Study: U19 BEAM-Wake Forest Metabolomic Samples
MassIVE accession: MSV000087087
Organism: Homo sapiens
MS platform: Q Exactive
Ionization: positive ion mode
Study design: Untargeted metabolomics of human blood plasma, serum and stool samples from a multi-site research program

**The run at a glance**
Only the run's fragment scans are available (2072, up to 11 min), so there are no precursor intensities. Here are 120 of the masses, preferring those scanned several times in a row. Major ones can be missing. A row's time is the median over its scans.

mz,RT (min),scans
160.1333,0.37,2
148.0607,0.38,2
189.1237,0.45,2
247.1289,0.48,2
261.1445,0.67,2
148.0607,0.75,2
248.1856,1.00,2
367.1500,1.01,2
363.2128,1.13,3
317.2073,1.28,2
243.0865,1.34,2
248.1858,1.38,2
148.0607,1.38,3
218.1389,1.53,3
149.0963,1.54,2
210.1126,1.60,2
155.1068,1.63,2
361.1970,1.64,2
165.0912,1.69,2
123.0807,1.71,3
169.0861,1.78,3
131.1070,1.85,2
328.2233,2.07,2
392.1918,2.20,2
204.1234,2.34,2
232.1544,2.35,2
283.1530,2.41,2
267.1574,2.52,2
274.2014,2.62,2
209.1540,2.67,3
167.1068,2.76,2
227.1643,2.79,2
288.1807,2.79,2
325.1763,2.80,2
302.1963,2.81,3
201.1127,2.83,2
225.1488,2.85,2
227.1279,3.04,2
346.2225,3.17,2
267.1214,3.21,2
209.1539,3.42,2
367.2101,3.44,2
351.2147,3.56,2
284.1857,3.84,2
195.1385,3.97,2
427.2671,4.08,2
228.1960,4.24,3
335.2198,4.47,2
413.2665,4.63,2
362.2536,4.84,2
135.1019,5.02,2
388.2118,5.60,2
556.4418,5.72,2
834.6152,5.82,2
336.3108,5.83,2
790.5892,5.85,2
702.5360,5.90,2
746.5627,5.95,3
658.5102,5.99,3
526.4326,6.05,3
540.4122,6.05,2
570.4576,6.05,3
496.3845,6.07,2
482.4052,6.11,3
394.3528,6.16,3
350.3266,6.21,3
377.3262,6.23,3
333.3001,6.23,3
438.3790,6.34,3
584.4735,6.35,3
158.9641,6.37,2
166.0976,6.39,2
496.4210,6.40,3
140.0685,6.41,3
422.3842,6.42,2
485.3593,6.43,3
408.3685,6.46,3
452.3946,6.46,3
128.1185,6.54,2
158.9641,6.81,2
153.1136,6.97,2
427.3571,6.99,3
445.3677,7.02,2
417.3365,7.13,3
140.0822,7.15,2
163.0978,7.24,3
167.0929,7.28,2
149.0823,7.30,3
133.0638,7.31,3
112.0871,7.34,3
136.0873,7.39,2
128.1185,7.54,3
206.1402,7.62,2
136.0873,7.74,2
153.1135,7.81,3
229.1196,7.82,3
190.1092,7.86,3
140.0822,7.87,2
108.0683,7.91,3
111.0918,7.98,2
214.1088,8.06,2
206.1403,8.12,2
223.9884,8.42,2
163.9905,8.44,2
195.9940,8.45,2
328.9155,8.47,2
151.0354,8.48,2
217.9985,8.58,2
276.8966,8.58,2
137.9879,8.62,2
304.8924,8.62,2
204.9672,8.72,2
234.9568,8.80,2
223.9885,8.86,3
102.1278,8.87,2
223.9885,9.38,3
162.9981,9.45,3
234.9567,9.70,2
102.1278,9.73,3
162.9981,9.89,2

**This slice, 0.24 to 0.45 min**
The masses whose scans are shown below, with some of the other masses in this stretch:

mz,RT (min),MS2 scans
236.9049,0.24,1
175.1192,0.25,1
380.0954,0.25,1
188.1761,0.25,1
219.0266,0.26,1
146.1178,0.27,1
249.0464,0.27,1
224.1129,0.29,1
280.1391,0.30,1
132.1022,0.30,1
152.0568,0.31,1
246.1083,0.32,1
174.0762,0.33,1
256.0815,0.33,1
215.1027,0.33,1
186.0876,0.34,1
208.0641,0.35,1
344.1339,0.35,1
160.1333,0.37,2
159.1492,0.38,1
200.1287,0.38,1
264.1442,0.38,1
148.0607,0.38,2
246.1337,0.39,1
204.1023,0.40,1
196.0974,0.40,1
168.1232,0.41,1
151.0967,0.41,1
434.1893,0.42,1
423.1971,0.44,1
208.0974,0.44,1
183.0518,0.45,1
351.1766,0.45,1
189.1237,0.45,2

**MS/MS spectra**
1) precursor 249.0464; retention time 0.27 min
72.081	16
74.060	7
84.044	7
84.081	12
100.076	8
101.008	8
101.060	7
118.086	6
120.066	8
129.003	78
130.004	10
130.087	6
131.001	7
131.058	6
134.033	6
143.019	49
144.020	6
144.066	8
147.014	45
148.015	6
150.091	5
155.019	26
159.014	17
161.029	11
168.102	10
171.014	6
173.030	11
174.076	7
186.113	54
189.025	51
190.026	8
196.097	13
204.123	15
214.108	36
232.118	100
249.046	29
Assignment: Losses from the precursor: C2H4O2 to 189.025. Small ions: 101.060 C5H9O2+, 84.044 C4H6NO+.

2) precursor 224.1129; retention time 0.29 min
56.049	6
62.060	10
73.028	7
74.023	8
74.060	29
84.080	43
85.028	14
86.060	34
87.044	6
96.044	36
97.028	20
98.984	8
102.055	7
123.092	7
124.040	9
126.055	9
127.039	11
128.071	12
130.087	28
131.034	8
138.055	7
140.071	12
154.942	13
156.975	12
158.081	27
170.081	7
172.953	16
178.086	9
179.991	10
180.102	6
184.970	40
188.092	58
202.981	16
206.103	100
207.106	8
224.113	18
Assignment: Likely formula C8H17NO6 ([M+H]+, ion C8H18NO6+). Confidence 0.93.
Structure candidates for C8H17NO6 [M+H]+, most likely first: O=CC(NCCO)C(O)C(O)C(O)CO (in silico), p=9%; 3-(2-hydroxyethylamino)-6-(hydroxymethyl)oxane-2,4,5-triol, OCCNC1C(O)OC(CO)C(O)C1O, p=3%; something else, p=88%
Assigned peaks: 56.049 = C3H6N+ loss of C5H12O6; 62.060 = C2H8NO+ loss of C6H10O5; 73.028 = C3H5O2+ loss of C5H13NO4; 74.023 = C2H4NO2+ loss of C6H14O4; 74.060 = C3H8NO+ loss of C5H10O5; 84.080 = C5H10N+ loss of C3H8O6; 85.028 = C4H5O2+; 86.060 = C4H8NO+ loss of C4H10O5; 87.044 = C4H7O2+ loss of C4H11NO4; 96.044 = C5H6NO+; 97.028 = C5H5O2+; 102.055 = C4H8NO2+ loss of C4H10O4; 124.040 = C6H6NO2+; 126.055 = C6H8NO2+; 127.039 = C6H7O3+; 128.071 = C6H10NO2+; 130.087 = C6H12NO2+ loss of C2H6O4; 131.034 = C5H7O4+; 138.055 = C7H8NO2+; 140.071 = C7H10NO2+; 158.081 = C7H12NO3+; 170.081 = C8H12NO3+ loss of 3 H2O; 188.092 = C8H14NO4+ loss of 2 H2O; 206.103 = C8H16NO5+ loss of H2O; 224.113 = precursor

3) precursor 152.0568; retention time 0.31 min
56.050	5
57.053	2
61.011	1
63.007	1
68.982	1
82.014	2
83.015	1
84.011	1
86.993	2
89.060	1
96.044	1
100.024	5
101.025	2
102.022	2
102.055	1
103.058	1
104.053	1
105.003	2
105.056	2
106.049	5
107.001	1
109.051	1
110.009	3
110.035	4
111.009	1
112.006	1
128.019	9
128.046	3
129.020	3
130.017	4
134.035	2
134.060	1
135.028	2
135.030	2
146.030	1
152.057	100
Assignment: The ion is C5H6N5O+.

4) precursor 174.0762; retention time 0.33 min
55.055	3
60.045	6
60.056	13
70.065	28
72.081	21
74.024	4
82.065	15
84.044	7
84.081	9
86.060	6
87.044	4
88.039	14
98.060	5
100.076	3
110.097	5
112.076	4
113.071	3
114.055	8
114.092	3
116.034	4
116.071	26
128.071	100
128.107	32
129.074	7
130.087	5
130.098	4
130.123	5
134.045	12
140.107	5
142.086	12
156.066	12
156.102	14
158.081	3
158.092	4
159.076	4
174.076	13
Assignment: Likely formula C7H11NO4 ([M+H]+, ion C7H12NO4+). Confidence 0.93. Class: Carboxylic acids and derivatives.
Assigned peaks: 60.045 = C2H6NO+ loss of C5H6O3; 70.065 = C4H8N+ loss of C3H4O4; 72.081 = C4H10N+ loss of C3H2O4; 82.065 = C5H8N+ loss of C2H4O4; 84.044 = C4H6NO+ loss of C3H6O3; 84.081 = C5H10N+ loss of C2H2O4; 86.060 = C4H8NO+ loss of C3H4O3; 87.044 = C4H7O2+ loss of C3H5NO2; 88.039 = C3H6NO2+ loss of C4H6O2; 98.060 = C5H8NO+ loss of C2H4O3; 112.076 = C6H10NO+ loss of CH2O3; 114.055 = C5H8NO2+ loss of C2H4O2; 116.034 = C4H6NO3+ loss of C3H6O; 116.071 = C5H10NO2+ loss of C2H2O2; 128.071 = C6H10NO2+ loss of CH2O2; 130.087 = C6H12NO2+ loss of CO2; 134.045 = C4H8NO4+ loss of C3H4; 156.066 = C7H10NO3+ loss of H2O; 174.076 = precursor

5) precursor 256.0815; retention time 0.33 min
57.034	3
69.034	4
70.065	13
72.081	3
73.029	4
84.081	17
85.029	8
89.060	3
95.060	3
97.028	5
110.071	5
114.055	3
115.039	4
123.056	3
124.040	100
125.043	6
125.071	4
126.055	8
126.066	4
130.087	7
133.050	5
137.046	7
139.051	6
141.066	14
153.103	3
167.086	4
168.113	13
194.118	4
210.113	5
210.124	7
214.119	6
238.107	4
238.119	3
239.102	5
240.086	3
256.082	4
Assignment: Tentative formulas, best first: C11H14NO6+ 0.50. The first would be C11H13NO6 as [M+H]+. Under C11H14NO6+: assigned product ions: 133.050 C5H9O4+, 126.055 C6H8NO2+, 124.040 C6H6NO2+, 97.028 C5H5O2+, 85.029 C4H5O2+, 84.081 C5H10N+, 70.065 C4H8N+. Losses from the precursor: C5H8O4 to 124.040.

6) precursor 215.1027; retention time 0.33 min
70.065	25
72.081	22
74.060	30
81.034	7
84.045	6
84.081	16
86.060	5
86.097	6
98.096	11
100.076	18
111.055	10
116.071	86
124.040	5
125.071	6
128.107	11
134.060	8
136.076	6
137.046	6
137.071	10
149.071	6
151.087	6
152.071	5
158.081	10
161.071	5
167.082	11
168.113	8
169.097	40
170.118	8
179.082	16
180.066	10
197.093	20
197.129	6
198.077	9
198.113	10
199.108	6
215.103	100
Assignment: Likely formula C9H14N2O4 ([M+H]+, ion C9H15N2O4+). Confidence 0.86. Class: Carboxylic acids and derivatives.
Assigned peaks: 70.065 = C4H8N+ loss of C5H7NO4; 72.081 = C4H10N+ loss of C5H5NO4; 74.060 = C3H8NO+ loss of C6H7NO3; 81.034 = C5H5O+ loss of C4H10N2O3; 84.045 = C4H6NO+ loss of C5H9NO3; 84.081 = C5H10N+ loss of C4H5NO4; 86.060 = C4H8NO+ loss of C5H7NO3; 86.097 = C5H12N+ loss of C4H3NO4; 98.096 = C6H12N+ loss of C3H3NO4; 100.076 = C5H10NO+ loss of C4H5NO3; 111.055 = C5H7N2O+ loss of C4H8O3; 116.071 = C5H10NO2+ loss of C4H5NO2; 124.040 = C6H6NO2+ loss of C3H9NO2; 125.071 = C6H9N2O+ loss of C3H6O3; 128.107 = C7H14NO+ loss of C2HNO3; 134.060 = C8H8NO+; 136.076 = C8H10NO+ loss of CH5NO3; 137.071 = C7H9N2O+ loss of C2H6O3; 149.071 = C8H9N2O+; 151.087 = C8H11N2O+ loss of CH2O2 + H2O; 152.071 = C8H10NO2+ loss of CH5NO2; 158.081 = C7H12NO3+ loss of C2H3NO; 161.071 = C9H9N2O+ loss of 3 H2O; 167.082 = C8H11N2O2+ loss of CH4O2; 169.097 = C8H13N2O2+ loss of CH2O2; 179.082 = C9H11N2O2+ loss of 2 H2O; 180.066 = C9H10NO3+ loss of H2O + NH3; 197.093 = C9H13N2O3+ loss of H2O; 198.077 = C9H12NO4+ loss of NH3; 215.103 = precursor

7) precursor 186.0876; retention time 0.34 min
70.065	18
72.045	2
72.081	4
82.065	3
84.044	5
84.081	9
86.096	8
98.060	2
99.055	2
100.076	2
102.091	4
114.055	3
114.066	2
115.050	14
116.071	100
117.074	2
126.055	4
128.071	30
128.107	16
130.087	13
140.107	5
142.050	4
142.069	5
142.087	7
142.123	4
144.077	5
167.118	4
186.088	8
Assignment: Best ion formula, uncertain: C7H12N3O3+. Confidence 0.81.
Structure candidates for C7H11N3O3 [M+H]+, most likely first: N=C(N)C(=O)N1CCCC1C(=O)O (in silico), p=11%; something else, p=89%
Assigned peaks: 70.065 = C4H8N+ loss of C3H4N2O3; 84.044 = C4H6NO+ loss of C3H6N2O2; 84.081 = C5H10N+ loss of C2H2N2O3; 86.096 = C5H12N+ loss of C2N2O3; 115.050 = C4H7N2O2+ loss of C3H5NO; 116.071 = C5H10NO2+ loss of C2H2N2O; 128.071 = C6H10NO2+ loss of CH2N2O; 130.087 = C6H12NO2+ loss of CN2O; 144.077 = C5H10N3O2+ loss of C2H2O; 186.088 = precursor

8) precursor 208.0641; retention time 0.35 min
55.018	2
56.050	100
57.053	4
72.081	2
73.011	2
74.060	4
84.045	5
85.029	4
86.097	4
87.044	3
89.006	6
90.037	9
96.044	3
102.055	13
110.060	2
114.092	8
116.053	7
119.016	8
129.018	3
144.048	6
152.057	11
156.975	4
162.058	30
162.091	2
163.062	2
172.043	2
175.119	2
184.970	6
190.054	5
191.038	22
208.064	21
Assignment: The ion is C7H14NO4S+. Confidence 1.00.
Assigned peaks: 56.050 = C3H6N+ loss of C4H8O4S; 84.045 = C4H6NO+ loss of C3H8O3S; 86.097 = C5H12N+ loss of C2H2O4S; 89.006 = C3H5OS+ loss of C4H9NO3; 90.037 = C3H8NS+ loss of C4H6O4; 102.055 = C4H8NO2+ loss of C3H6O2S; 114.092 = C6H12NO+ loss of CH2O3S; 116.053 = C5H10NS+ loss of C2H4O4; 119.016 = C4H7O2S+ loss of C3H7NO2; 144.048 = C6H10NOS+ loss of CH2O2 + H2O; 162.058 = C6H12NO2S+ loss of CH2O2; 190.054 = C7H12NO3S+ loss of H2O; 191.038 = C7H11O4S+ loss of NH3; 208.064 = precursor

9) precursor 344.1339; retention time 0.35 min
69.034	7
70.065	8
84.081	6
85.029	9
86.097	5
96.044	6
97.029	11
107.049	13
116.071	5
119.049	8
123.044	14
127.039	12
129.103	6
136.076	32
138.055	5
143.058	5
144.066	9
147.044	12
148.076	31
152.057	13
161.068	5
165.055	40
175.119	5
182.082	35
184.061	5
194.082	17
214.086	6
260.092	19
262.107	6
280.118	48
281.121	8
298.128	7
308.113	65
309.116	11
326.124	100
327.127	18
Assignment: Likely formula C15H21NO8 ([M+H]+, ion C15H22NO8+). Confidence 0.96.
Structure candidates for C15H21NO8 [M+H]+, most likely first: N-(1-deoxy-fructopyranos-1-yl)-tyrosine betaine, O=C(O)C(Cc1ccc(O)cc1)NCC1(O)OCC(O)C(O)C1O, p=18%; N-Fructosyl tyrosine, O=C(O)C(Cc1ccc(O)cc1)NCC1(O)OC(CO)C(O)C1O, p=17%; O=C(O)C(Cc1ccc(O)cc1)NCC(=O)C(O)C(O)C(O)CO, p=3%; something else, p=62%
Assigned peaks: 69.034 = C4H5O+; 70.065 = C4H8N+; 84.081 = C5H10N+; 85.029 = C4H5O2+; 86.097 = C5H12N+; 96.044 = C5H6NO+; 97.029 = C5H5O2+; 107.049 = C7H7O+; 116.071 = C5H10NO2+; 119.049 = C8H7O+; 123.044 = C7H7O2+; 127.039 = C6H7O3+; 136.076 = C8H10NO+; 138.055 = C7H8NO2+; 144.066 = C6H10NO3+; 147.044 = C9H7O2+ loss of C6H15NO6; 148.076 = C9H10NO+ loss of C6H12O7; 165.055 = C9H9O3+ loss of C6H13NO5; 182.082 = C9H12NO3+ loss of C6H10O5; 184.061 = C8H10NO4+ loss of C7H12O4; 194.082 = C10H12NO3+ loss of C5H10O5; 214.086 = C13H12NO2+; 260.092 = C14H14NO4+; 262.107 = C14H16NO4+; 280.118 = C14H18NO5+ loss of CH2O2 + H2O; 298.128 = C14H20NO6+ loss of CH2O2; 308.113 = C15H18NO6+ loss of 2 H2O; 326.124 = C15H20NO7+ loss of H2O

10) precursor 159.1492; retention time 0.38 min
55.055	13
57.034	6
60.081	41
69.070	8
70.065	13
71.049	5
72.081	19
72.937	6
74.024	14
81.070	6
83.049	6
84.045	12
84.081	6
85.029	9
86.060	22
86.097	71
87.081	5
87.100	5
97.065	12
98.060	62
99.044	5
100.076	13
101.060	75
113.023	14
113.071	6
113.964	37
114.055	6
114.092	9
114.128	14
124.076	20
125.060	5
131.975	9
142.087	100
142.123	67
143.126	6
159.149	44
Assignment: Likely formula C8H18N2O ([M+H]+, ion C8H19N2O+). Much of the strong signal is not assigned to this ion.

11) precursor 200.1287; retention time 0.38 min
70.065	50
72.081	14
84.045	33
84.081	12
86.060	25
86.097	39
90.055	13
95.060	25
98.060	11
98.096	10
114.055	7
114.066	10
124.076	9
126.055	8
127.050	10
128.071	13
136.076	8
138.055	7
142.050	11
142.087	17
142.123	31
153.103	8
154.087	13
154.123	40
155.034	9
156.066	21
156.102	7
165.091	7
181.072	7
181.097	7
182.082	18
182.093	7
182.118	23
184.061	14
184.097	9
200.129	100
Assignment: The ion is C10H18NO3+. Confidence 0.99.
Assigned peaks: 70.065 = C4H8N+ loss of C6H10O3; 72.081 = C4H10N+ loss of C6H8O3; 84.045 = C4H6NO+ loss of C6H12O2; 84.081 = C5H10N+ loss of C5H8O3; 86.060 = C4H8NO+ loss of C6H10O2; 86.097 = C5H12N+ loss of C5H6O3; 90.055 = C3H8NO2+ loss of C7H10O; 98.060 = C5H8NO+ loss of C5H10O2; 98.096 = C6H12N+ loss of C4H6O3; 114.055 = C5H8NO2+ loss of C5H10O; 124.076 = C7H10NO+ loss of C3H8O2; 126.055 = C6H8NO2+ loss of C4H10O; 128.071 = C6H10NO2+ loss of C4H8O; 136.076 = C8H10NO+; 138.055 = C7H8NO2+; 142.050 = C6H8NO3+ loss of C4H10; 142.087 = C7H12NO2+ loss of C3H6O; 142.123 = C8H16NO+ loss of C2H2O2; 154.087 = C8H12NO2+ loss of C2H6O; 154.123 = C9H16NO+ loss of CH2O2; 156.066 = C7H10NO3+ loss of C3H8; 156.102 = C8H14NO2+ loss of C2H4O; 165.091 = C10H13O2+ loss of H2O + NH3; 182.118 = C10H16NO2+ loss of H2O; 184.097 = C9H14NO3+ loss of CH4; 200.129 = precursor

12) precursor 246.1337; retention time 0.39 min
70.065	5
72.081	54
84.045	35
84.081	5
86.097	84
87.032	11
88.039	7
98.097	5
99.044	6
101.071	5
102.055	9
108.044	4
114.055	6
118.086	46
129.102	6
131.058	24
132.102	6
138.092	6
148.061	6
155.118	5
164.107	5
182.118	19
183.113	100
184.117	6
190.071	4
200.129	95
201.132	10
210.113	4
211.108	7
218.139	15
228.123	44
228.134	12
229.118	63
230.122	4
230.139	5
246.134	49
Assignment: The ion is C11H20NO5+. Confidence 0.95.
Assigned peaks: 70.065 = C4H8N+ loss of C7H12O5; 72.081 = C4H10N+ loss of C7H10O5; 84.045 = C4H6NO+ loss of C7H14O4; 84.081 = C5H10N+ loss of C6H10O5; 86.097 = C5H12N+ loss of C6H8O5; 88.039 = C3H6NO2+ loss of C8H14O3; 98.097 = C6H12N+ loss of C5H8O5; 99.044 = C5H7O2+ loss of C6H13NO3; 102.055 = C4H8NO2+ loss of C7H12O3; 108.044 = C6H6NO+; 114.055 = C5H8NO2+ loss of C6H12O3; 118.086 = C5H12NO2+ loss of C6H8O3; 132.102 = C6H14NO2+ loss of C5H6O3; 138.092 = C8H12NO+ loss of C3H8O4; 148.061 = C5H10NO4+ loss of C6H10O; 164.107 = C10H14NO+; 182.118 = C10H16NO2+ loss of CH2O2 + H2O; 190.071 = C7H12NO5+ loss of C4H8; 200.129 = C10H18NO3+ loss of CH2O2; 210.113 = C11H16NO3+ loss of 2 H2O; 218.139 = C10H20NO4+ loss of CO; 228.123 = C11H18NO4+ loss of H2O; 246.134 = precursor

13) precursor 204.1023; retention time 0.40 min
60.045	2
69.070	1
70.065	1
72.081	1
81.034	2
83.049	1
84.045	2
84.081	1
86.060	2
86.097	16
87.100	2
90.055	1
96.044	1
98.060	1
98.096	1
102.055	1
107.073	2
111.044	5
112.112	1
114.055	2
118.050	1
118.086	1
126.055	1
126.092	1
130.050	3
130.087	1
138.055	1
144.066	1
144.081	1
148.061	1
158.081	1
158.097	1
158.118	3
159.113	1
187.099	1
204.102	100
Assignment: Best ion formula, uncertain: C12H14NO2+.

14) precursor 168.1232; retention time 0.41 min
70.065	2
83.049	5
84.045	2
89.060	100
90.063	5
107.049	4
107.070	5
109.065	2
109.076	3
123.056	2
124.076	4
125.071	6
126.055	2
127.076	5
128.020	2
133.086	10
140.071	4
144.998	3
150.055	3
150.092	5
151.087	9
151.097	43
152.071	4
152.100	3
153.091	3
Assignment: Likely Triethylene glycol, OCCOCCOCCO (C6H14O4, [M+NH4]+). Confidence 0.71.
Structure candidates for C6H14O4 [M+NH4]+, most likely first: Triethylene glycol, OCCOCCOCCO, p=71%; something else, p=29%
Assigned peaks: 83.049 = C5H7O+; 89.060 = C4H9O2+ (piece *CCOCCO); 107.070 = C4H11O3+ (piece *OCCOCCO); 133.086 = C6H13O3+ loss of H2O + NH3; 151.097 = C6H15O4+ loss of NH3

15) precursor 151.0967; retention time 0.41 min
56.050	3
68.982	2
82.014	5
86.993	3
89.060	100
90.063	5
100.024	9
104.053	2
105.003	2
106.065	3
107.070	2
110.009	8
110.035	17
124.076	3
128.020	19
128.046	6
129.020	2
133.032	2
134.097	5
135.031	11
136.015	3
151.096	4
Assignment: Elutes with scan 14, and the two masses fit one molecule, C6H14O4, as [M+NH4]+ there and [M+H]+ here. Likely Triethylene glycol, OCCOCCOCCO (C6H14O4, [M+H]+). Confidence 0.76.
Structure candidates for C6H14O4 [M+H]+, most likely first: Triethylene glycol, OCCOCCOCCO, p=76%; something else, p=24%
Assigned peaks: 89.060 = C4H9O2+ (piece *CCOCCO); 151.096 = precursor

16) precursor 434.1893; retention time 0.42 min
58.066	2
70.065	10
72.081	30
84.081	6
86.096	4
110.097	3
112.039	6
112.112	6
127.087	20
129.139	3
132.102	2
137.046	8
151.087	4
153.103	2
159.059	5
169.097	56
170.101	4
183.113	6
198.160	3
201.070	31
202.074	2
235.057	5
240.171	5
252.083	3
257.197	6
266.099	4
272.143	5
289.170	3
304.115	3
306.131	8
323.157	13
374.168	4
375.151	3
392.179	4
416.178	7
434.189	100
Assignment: Likely formula C17H31N5O4S2 ([M+H]+, ion C17H32N5O4S2+). Confidence 0.87.
Assigned peaks: 58.066 = C3H8N+; 70.065 = C4H8N+; 72.081 = C4H10N+; 84.081 = C5H10N+; 86.096 = C5H12N+; 110.097 = C7H12N+; 112.039 = C5H6NO2+; 112.112 = C7H14N+; 127.087 = C6H11N2O+; 129.139 = C7H17N2+; 132.102 = C6H14NO2+; 151.087 = C8H11N2O+; 153.103 = C8H13N2O+; 159.059 = C6H11N2OS+; 169.097 = C8H13N2O2+; 183.113 = C9H15N2O2+; 198.160 = C10H20N3O+; 240.171 = C12H22N3O2+ loss of C5H10N2O2S2; 252.083 = C8H18N3O2S2+ loss of C9H14N2O2; 257.197 = C12H25N4O2+ loss of C5H7NO2S2; 266.099 = C9H20N3O2S2+ loss of C8H12N2O2; 272.143 = C12H22N3O2S+ loss of C5H10N2O2S; 289.170 = C12H25N4O2S+ loss of C5H7NO2S; 304.115 = C12H22N3O2S2+ loss of C5H10N2O2; 306.131 = C12H24N3O2S2+ loss of C5H8N2O2; 323.157 = C12H27N4O2S2+ loss of C5H5NO2; 374.168 = C15H28N5O2S2+ loss of C2H4O2; 392.179 = C15H30N5O3S2+ loss of C2H2O; 416.178 = C17H30N5O3S2+ loss of H2O; 434.189 = precursor

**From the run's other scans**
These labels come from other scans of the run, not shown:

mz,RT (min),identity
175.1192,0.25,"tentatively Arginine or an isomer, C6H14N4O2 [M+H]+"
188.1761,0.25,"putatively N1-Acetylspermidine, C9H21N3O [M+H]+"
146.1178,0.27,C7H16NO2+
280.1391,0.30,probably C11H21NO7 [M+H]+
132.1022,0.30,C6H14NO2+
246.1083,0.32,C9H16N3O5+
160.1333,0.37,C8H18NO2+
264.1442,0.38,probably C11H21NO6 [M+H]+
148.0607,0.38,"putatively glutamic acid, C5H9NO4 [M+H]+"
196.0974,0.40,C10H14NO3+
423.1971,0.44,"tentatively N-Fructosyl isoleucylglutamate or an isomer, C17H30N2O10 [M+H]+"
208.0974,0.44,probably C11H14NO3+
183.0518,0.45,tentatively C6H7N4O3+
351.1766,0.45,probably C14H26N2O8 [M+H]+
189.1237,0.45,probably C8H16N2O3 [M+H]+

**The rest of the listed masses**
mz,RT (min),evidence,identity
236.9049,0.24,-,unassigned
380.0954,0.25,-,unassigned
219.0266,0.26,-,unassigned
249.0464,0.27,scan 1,unassigned
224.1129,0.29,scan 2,probably C8H17NO6 [M+H]+
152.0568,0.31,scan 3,probably C5H6N5O+
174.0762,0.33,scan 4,probably C7H11NO4 [M+H]+
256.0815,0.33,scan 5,unassigned
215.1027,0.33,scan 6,probably C9H14N2O4 [M+H]+
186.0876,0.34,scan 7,tentatively C7H12N3O3+
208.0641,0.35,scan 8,C7H14NO4S+
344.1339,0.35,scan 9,probably C15H21NO8 [M+H]+
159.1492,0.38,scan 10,probably C8H18N2O [M+H]+ (the spectrum may be mixed)
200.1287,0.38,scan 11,C10H18NO3+
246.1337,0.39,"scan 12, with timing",probably [M+H-H2O]+ of the molecule that gives 264.1442 (C11H21NO6)
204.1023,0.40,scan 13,tentatively C12H14NO2+
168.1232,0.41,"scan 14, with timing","probably [M+NH4]+ of the molecule that gives 151.0967 (likely Triethylene glycol), usually a lab contaminant"
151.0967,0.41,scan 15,"likely Triethylene glycol, C6H14O4 [M+H]+, usually a lab contaminant"
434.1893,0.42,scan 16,probably C17H31N5O4S2 [M+H]+

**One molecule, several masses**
- At 0.38 min, 2 masses probably come from one molecule, C11H21NO6: 264.1442 [M+H]+ and 246.1337 [M+H-H2O]+.
- At 0.41 min, 2 masses probably come from one molecule, likely Triethylene glycol (C6H14O4), usually a lab contaminant: 151.0967 [M+H]+ and 168.1232 [M+NH4]+.